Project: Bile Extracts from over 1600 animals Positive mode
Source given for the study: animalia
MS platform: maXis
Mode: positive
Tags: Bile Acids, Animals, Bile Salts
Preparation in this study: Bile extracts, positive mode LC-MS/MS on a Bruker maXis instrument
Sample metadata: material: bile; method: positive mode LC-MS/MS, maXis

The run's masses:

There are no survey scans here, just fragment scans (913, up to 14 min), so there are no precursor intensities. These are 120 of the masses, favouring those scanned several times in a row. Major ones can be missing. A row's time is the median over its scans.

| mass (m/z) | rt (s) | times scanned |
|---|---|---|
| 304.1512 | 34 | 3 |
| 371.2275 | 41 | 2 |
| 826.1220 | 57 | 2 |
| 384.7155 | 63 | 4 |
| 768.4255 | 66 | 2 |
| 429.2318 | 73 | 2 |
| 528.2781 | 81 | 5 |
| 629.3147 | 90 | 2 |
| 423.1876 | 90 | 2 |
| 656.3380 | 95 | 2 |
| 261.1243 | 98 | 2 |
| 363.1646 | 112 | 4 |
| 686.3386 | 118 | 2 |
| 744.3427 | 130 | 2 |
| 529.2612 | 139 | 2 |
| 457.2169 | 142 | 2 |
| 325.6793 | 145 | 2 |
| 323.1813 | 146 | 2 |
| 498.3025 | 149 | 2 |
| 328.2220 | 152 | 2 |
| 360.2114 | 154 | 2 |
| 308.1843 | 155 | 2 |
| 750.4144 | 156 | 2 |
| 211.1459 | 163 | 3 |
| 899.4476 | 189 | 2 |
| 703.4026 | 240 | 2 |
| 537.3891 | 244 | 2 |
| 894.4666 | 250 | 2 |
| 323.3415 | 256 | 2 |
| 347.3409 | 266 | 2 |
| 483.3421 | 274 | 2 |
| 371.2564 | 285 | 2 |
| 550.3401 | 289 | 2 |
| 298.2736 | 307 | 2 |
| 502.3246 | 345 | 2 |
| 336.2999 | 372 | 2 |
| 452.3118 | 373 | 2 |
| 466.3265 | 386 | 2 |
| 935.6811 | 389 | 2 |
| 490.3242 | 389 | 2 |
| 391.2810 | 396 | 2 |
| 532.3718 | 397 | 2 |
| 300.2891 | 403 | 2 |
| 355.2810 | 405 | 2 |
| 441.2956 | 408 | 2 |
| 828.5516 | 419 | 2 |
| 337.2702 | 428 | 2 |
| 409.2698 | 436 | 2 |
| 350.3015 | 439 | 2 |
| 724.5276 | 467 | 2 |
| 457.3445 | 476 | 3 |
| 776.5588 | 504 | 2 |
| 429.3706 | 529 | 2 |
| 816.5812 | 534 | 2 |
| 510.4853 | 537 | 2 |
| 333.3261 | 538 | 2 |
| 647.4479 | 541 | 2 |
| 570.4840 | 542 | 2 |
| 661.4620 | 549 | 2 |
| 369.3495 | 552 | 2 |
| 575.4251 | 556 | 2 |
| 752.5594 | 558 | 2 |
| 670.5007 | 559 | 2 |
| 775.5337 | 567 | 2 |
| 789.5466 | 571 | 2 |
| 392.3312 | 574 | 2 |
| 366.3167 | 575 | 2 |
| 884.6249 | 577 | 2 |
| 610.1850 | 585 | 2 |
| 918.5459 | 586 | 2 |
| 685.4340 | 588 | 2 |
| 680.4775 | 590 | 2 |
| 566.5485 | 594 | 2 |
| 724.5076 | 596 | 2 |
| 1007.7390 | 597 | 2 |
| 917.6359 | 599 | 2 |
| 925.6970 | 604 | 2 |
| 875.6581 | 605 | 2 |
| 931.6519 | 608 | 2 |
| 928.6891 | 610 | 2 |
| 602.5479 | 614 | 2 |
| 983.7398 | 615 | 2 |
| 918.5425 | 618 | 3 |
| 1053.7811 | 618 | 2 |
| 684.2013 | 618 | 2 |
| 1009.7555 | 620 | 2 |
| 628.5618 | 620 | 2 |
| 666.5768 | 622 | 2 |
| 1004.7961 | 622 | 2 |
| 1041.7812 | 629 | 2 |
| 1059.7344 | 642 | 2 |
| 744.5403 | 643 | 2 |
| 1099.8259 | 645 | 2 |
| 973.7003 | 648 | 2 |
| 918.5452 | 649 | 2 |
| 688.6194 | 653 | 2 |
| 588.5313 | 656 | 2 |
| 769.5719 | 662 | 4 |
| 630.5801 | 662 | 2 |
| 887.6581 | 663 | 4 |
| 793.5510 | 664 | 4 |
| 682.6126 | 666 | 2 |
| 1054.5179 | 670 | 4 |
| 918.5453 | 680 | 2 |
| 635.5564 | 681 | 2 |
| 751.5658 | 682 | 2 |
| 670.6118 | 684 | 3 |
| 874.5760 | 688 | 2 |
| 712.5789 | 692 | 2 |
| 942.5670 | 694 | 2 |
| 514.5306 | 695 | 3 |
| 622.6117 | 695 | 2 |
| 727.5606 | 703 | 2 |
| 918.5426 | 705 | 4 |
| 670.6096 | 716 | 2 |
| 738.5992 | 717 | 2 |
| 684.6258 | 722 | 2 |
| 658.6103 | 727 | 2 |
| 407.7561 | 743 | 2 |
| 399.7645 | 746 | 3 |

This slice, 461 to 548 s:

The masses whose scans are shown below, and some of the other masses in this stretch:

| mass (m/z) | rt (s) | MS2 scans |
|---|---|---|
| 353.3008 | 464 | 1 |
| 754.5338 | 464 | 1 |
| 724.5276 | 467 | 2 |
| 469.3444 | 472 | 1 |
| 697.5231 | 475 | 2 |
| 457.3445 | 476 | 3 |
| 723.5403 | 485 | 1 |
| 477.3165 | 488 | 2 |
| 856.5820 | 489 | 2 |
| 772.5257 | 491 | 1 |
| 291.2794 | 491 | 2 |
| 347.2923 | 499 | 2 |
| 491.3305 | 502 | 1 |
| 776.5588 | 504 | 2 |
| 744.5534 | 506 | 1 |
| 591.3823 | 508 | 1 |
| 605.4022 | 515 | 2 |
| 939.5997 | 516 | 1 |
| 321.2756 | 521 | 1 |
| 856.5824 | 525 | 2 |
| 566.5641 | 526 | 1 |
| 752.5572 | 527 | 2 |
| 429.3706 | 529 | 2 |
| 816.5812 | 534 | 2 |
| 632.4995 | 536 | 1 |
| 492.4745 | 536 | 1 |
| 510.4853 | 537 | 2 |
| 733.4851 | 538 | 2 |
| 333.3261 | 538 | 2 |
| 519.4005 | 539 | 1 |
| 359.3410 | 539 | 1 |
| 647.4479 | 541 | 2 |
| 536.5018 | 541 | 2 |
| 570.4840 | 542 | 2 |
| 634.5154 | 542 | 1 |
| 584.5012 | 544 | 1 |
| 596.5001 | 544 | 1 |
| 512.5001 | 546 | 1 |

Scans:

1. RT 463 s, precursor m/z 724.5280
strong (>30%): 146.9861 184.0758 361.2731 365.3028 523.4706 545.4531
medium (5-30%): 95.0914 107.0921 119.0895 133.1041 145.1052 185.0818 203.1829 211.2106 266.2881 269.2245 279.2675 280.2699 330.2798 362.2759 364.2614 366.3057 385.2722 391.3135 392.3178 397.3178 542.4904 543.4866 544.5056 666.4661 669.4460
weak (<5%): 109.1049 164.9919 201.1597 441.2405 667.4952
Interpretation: Ion formula probably C41H75NO7P+. (p = 0.69).
Peak formulas, by exact mass: m/z 146.9861 C4H4O4P+ | m/z 184.0758 C12H10NO+ | m/z 279.2675 C19H35O+ | m/z 330.2798 C22H36NO+ | m/z 361.2731 C23H37O3+ | m/z 364.2614 C18H39NO4P+ | m/z 385.2722 C18H42O6P+ | m/z 392.3178 C24H42NO3+ | m/z 441.2405 C23H38O6P+ | m/z 523.4706 C33H63O4+

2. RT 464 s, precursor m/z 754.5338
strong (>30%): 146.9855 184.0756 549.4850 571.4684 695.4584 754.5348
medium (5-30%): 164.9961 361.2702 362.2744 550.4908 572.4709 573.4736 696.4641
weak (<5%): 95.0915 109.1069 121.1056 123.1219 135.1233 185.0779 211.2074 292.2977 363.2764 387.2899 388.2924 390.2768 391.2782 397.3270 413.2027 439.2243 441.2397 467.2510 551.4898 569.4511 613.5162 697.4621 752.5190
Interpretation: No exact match. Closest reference: PC 34:1 ([M+Na]+ 782.5670), shifted by -28.0313 (-C2H4). Likely C40H78NO8P, observed as [M+Na]+. The link is tentative.
Peak formulas, by exact mass: m/z 146.9855 C4H4O4P+ | m/z 439.2243 C21H37NaO6P+ | m/z 754.5348 C40H78NNaO8P+ precursor

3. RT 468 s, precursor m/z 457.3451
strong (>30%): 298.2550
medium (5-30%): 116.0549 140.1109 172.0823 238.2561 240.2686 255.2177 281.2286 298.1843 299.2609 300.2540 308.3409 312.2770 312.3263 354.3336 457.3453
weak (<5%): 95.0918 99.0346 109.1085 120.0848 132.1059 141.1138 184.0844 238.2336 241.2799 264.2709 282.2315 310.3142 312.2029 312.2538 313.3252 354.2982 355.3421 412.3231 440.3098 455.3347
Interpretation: C25H49N2O3S+; most likely C25H48N2O3S as [M+H]+. No structure assigned.

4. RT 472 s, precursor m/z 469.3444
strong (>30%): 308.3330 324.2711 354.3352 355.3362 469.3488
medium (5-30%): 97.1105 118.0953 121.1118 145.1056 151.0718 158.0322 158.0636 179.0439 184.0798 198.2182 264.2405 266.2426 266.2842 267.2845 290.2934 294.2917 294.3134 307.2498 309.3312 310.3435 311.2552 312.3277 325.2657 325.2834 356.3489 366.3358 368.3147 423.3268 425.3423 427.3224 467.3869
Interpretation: Candidate ion formulas, none certain: C26H49N2O3S+, score 0.25. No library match.

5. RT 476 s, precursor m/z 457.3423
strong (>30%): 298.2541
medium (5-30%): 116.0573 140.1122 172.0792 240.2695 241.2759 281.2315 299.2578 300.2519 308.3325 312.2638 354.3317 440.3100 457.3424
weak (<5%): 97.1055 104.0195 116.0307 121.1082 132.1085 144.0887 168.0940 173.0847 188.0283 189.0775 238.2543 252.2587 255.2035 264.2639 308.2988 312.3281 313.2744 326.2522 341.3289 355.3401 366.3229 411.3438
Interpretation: C25H49N2O3S+; most likely C25H48N2O3S as [M+H]+. No structure assigned.

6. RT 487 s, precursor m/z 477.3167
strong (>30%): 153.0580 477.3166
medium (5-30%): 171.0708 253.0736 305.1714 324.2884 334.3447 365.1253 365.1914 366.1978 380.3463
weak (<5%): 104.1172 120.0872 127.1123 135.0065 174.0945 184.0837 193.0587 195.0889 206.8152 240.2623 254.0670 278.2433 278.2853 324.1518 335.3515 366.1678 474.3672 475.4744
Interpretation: Ion formula probably C26H46NaO6+. A better scan would help confirm this.

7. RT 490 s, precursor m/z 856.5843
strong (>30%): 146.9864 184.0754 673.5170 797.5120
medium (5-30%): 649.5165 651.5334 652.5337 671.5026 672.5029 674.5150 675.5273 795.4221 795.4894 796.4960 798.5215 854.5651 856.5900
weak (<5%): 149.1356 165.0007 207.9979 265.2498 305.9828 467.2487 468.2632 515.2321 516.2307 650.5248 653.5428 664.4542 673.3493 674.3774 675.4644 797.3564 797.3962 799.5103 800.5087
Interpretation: Tentatively the lipid PC 40:6 (C48H84NO8P, [M+Na]+). (p = 0.53).
Peak formulas, by exact mass: m/z 797.5120 C45H75NaO8P+ (loss of C3H9N) | m/z 856.5900 C48H84NNaO8P+ precursor

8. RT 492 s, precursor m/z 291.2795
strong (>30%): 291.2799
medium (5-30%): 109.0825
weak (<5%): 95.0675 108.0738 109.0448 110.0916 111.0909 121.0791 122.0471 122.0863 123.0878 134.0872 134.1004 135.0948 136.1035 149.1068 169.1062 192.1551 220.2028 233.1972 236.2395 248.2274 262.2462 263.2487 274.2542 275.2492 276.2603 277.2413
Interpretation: Ion formula probably C19H35N2+. A better scan would help confirm this.

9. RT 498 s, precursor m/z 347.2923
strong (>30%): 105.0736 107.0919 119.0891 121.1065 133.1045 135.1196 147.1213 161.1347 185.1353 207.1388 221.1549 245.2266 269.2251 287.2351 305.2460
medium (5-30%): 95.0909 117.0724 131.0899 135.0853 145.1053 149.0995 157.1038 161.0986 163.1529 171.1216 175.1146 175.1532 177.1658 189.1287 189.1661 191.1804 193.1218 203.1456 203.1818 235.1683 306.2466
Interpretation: Ion formula probably C23H39O2+. A better scan would help confirm this. Much of the strong signal is not assigned to this ion.

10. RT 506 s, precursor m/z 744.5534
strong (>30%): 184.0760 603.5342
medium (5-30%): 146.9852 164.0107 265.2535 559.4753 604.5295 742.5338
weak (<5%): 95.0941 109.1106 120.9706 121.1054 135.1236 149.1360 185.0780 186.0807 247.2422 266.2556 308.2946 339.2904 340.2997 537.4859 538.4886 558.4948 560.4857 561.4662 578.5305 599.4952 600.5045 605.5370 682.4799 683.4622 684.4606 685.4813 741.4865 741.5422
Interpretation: Composition C41H79NO8P+; not identified further. (p = 1.00). Likely class: Glycerophospholipids.
Peak formulas, by exact mass: m/z 146.9852 C4H4O4P+ | m/z 164.0107 C4H7NO4P+ | m/z 184.0760 C12H10NO+ | m/z 265.2535 C18H33O+ | m/z 339.2904 C21H39O3+ | m/z 559.4753 C36H63O4+ | m/z 603.5342 C39H71O4+ | m/z 685.4813 C38H70O8P+ (loss of C3H9N)

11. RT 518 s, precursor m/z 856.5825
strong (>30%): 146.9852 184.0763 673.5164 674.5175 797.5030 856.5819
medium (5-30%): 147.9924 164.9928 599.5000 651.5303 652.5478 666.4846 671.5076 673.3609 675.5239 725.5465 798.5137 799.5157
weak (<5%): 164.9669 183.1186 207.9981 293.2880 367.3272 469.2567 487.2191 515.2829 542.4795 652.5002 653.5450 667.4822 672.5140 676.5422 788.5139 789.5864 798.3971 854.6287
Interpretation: Tentatively the lipid PC 40:6 (C48H84NO8P, [M+Na]+). A better scan would help confirm this. (p = 0.52).
Peak formulas, by exact mass: m/z 146.9852 C4H4O4P+ | m/z 164.9928 C2H7NaO5P+ | m/z 184.0763 C12H10NO+ | m/z 542.4795 C32H64NO5+ | m/z 798.5137 C44H74NNaO8P+ (loss of C4H10) | m/z 856.5819 C48H84NNaO8P+ precursor

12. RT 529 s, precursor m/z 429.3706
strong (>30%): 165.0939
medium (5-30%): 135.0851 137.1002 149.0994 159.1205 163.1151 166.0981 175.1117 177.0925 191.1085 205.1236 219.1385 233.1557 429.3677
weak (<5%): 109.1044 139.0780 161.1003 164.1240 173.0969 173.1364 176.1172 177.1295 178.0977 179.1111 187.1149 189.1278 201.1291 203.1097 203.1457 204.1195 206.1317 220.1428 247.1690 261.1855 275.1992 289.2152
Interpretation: Composition C29H49O2+; not identified further. A better scan would help confirm this. Much of the strong signal is not assigned to this ion.

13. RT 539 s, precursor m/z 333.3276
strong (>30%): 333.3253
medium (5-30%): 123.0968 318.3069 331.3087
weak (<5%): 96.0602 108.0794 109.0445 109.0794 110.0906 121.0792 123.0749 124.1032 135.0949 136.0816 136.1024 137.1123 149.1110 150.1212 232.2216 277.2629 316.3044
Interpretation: Ion formula probably C22H41N2+. A better scan would help confirm this.

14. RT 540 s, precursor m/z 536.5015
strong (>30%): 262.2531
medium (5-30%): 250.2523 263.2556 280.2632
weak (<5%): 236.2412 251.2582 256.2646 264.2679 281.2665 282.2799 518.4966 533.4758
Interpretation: Tentatively the lipid Cer 34:2;O2 (C34H65NO3, [M+H]+). (p = 0.54).
Peak formulas, by exact mass: m/z 250.2523 C17H32N+ | m/z 262.2531 C18H32N+ | m/z 264.2679 C18H34N+ | m/z 280.2632 C18H34NO+

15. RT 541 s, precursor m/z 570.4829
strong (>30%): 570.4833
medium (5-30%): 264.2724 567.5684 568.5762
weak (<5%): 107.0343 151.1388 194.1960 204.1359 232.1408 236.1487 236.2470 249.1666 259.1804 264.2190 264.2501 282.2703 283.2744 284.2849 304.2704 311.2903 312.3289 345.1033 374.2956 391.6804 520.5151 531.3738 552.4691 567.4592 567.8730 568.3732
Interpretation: Ion formula probably C35H65NNaO3+. This ion alone may not settle the call.

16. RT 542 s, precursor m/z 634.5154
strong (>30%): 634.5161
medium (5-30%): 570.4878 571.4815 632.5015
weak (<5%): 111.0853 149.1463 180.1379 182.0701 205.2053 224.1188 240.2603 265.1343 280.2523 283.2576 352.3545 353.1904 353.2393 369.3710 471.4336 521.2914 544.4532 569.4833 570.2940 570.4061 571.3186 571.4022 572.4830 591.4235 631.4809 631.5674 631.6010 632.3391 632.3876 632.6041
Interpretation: Candidate ion formulas, none certain: C35H73NO6P+, score 0.25. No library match.

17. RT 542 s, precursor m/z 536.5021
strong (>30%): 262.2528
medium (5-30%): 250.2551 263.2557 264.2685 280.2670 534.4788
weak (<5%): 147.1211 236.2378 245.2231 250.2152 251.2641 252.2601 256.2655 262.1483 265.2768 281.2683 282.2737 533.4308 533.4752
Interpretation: Tentatively the lipid Cer 34:2;O2 (C34H65NO3, [M+H]+). (p = 0.54).
Peak formulas, by exact mass: m/z 250.2551 C17H32N+ | m/z 262.2528 C18H32N+ | m/z 264.2685 C18H34N+ | m/z 280.2670 C18H34NO+

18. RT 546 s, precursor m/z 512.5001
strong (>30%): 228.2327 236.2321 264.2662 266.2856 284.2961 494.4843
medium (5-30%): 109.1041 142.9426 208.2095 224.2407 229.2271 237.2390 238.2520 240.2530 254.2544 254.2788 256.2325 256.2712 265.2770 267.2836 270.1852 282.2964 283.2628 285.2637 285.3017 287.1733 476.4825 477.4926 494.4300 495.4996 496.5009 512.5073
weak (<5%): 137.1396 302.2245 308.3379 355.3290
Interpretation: C32H66NO3+; most likely C32H65NO3 as [M+H]+. No structure assigned. (p = 0.92).
Peak formulas, by exact mass: m/z 228.2327 C14H30NO+ | m/z 266.2856 C18H36N+ | m/z 283.2628 C18H35O2+ | m/z 284.2961 C18H38NO+ | m/z 476.4825 C32H62NO+ (loss of 2 H2O) | m/z 512.5073 C32H66NO3+ precursor

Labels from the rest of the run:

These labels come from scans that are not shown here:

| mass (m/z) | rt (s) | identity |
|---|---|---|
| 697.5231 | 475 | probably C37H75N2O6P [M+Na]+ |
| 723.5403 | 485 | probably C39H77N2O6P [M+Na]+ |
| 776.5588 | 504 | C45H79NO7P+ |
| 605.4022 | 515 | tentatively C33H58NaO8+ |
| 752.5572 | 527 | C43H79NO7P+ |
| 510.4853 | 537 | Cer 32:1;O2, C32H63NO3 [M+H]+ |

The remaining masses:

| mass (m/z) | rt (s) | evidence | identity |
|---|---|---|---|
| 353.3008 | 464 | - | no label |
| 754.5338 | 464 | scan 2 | probably C40H78NO8P [M+Na]+ |
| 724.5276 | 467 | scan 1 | tentatively C41H75NO7P+ |
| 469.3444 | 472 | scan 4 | no label |
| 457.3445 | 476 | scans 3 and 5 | probably C25H48N2O3S [M+H]+ |
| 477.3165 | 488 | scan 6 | tentatively C26H46NaO6+ |
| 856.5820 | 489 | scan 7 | tentatively PC 40:6, C48H84NO8P [M+Na]+ |
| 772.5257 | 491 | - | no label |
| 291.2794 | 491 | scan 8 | tentatively C19H35N2+ |
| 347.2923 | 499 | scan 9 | tentatively C23H39O2+ (the spectrum may be mixed) |
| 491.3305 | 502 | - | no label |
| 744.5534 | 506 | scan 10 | C41H79NO8P+ |
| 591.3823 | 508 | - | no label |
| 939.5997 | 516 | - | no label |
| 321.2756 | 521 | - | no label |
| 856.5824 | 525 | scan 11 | tentatively PC 40:6, C48H84NO8P [M+Na]+ |
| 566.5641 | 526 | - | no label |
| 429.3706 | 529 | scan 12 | probably C29H49O2+ (the spectrum may be mixed) |
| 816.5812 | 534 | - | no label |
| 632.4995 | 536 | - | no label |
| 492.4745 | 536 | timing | probably [M+H-H2O]+ of the molecule that gives 510.4853 (Cer 32:1;O2) |
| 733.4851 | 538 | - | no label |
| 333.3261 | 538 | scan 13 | tentatively C22H41N2+ |
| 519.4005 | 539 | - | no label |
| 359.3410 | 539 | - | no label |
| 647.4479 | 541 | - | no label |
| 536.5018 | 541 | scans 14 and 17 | tentatively Cer 34:2;O2, C34H65NO3 [M+H]+ |
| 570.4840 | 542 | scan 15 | tentatively C35H65NNaO3+ |
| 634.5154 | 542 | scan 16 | no label |
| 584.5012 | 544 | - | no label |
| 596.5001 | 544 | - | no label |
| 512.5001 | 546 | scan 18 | probably C32H65NO3 [M+H]+ |

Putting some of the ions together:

- At 537 s, 2 masses probably come from one molecule, Cer 32:1;O2 (C32H63NO3): 510.4853 [M+H]+ and 492.4745 [M+H-H2O]+.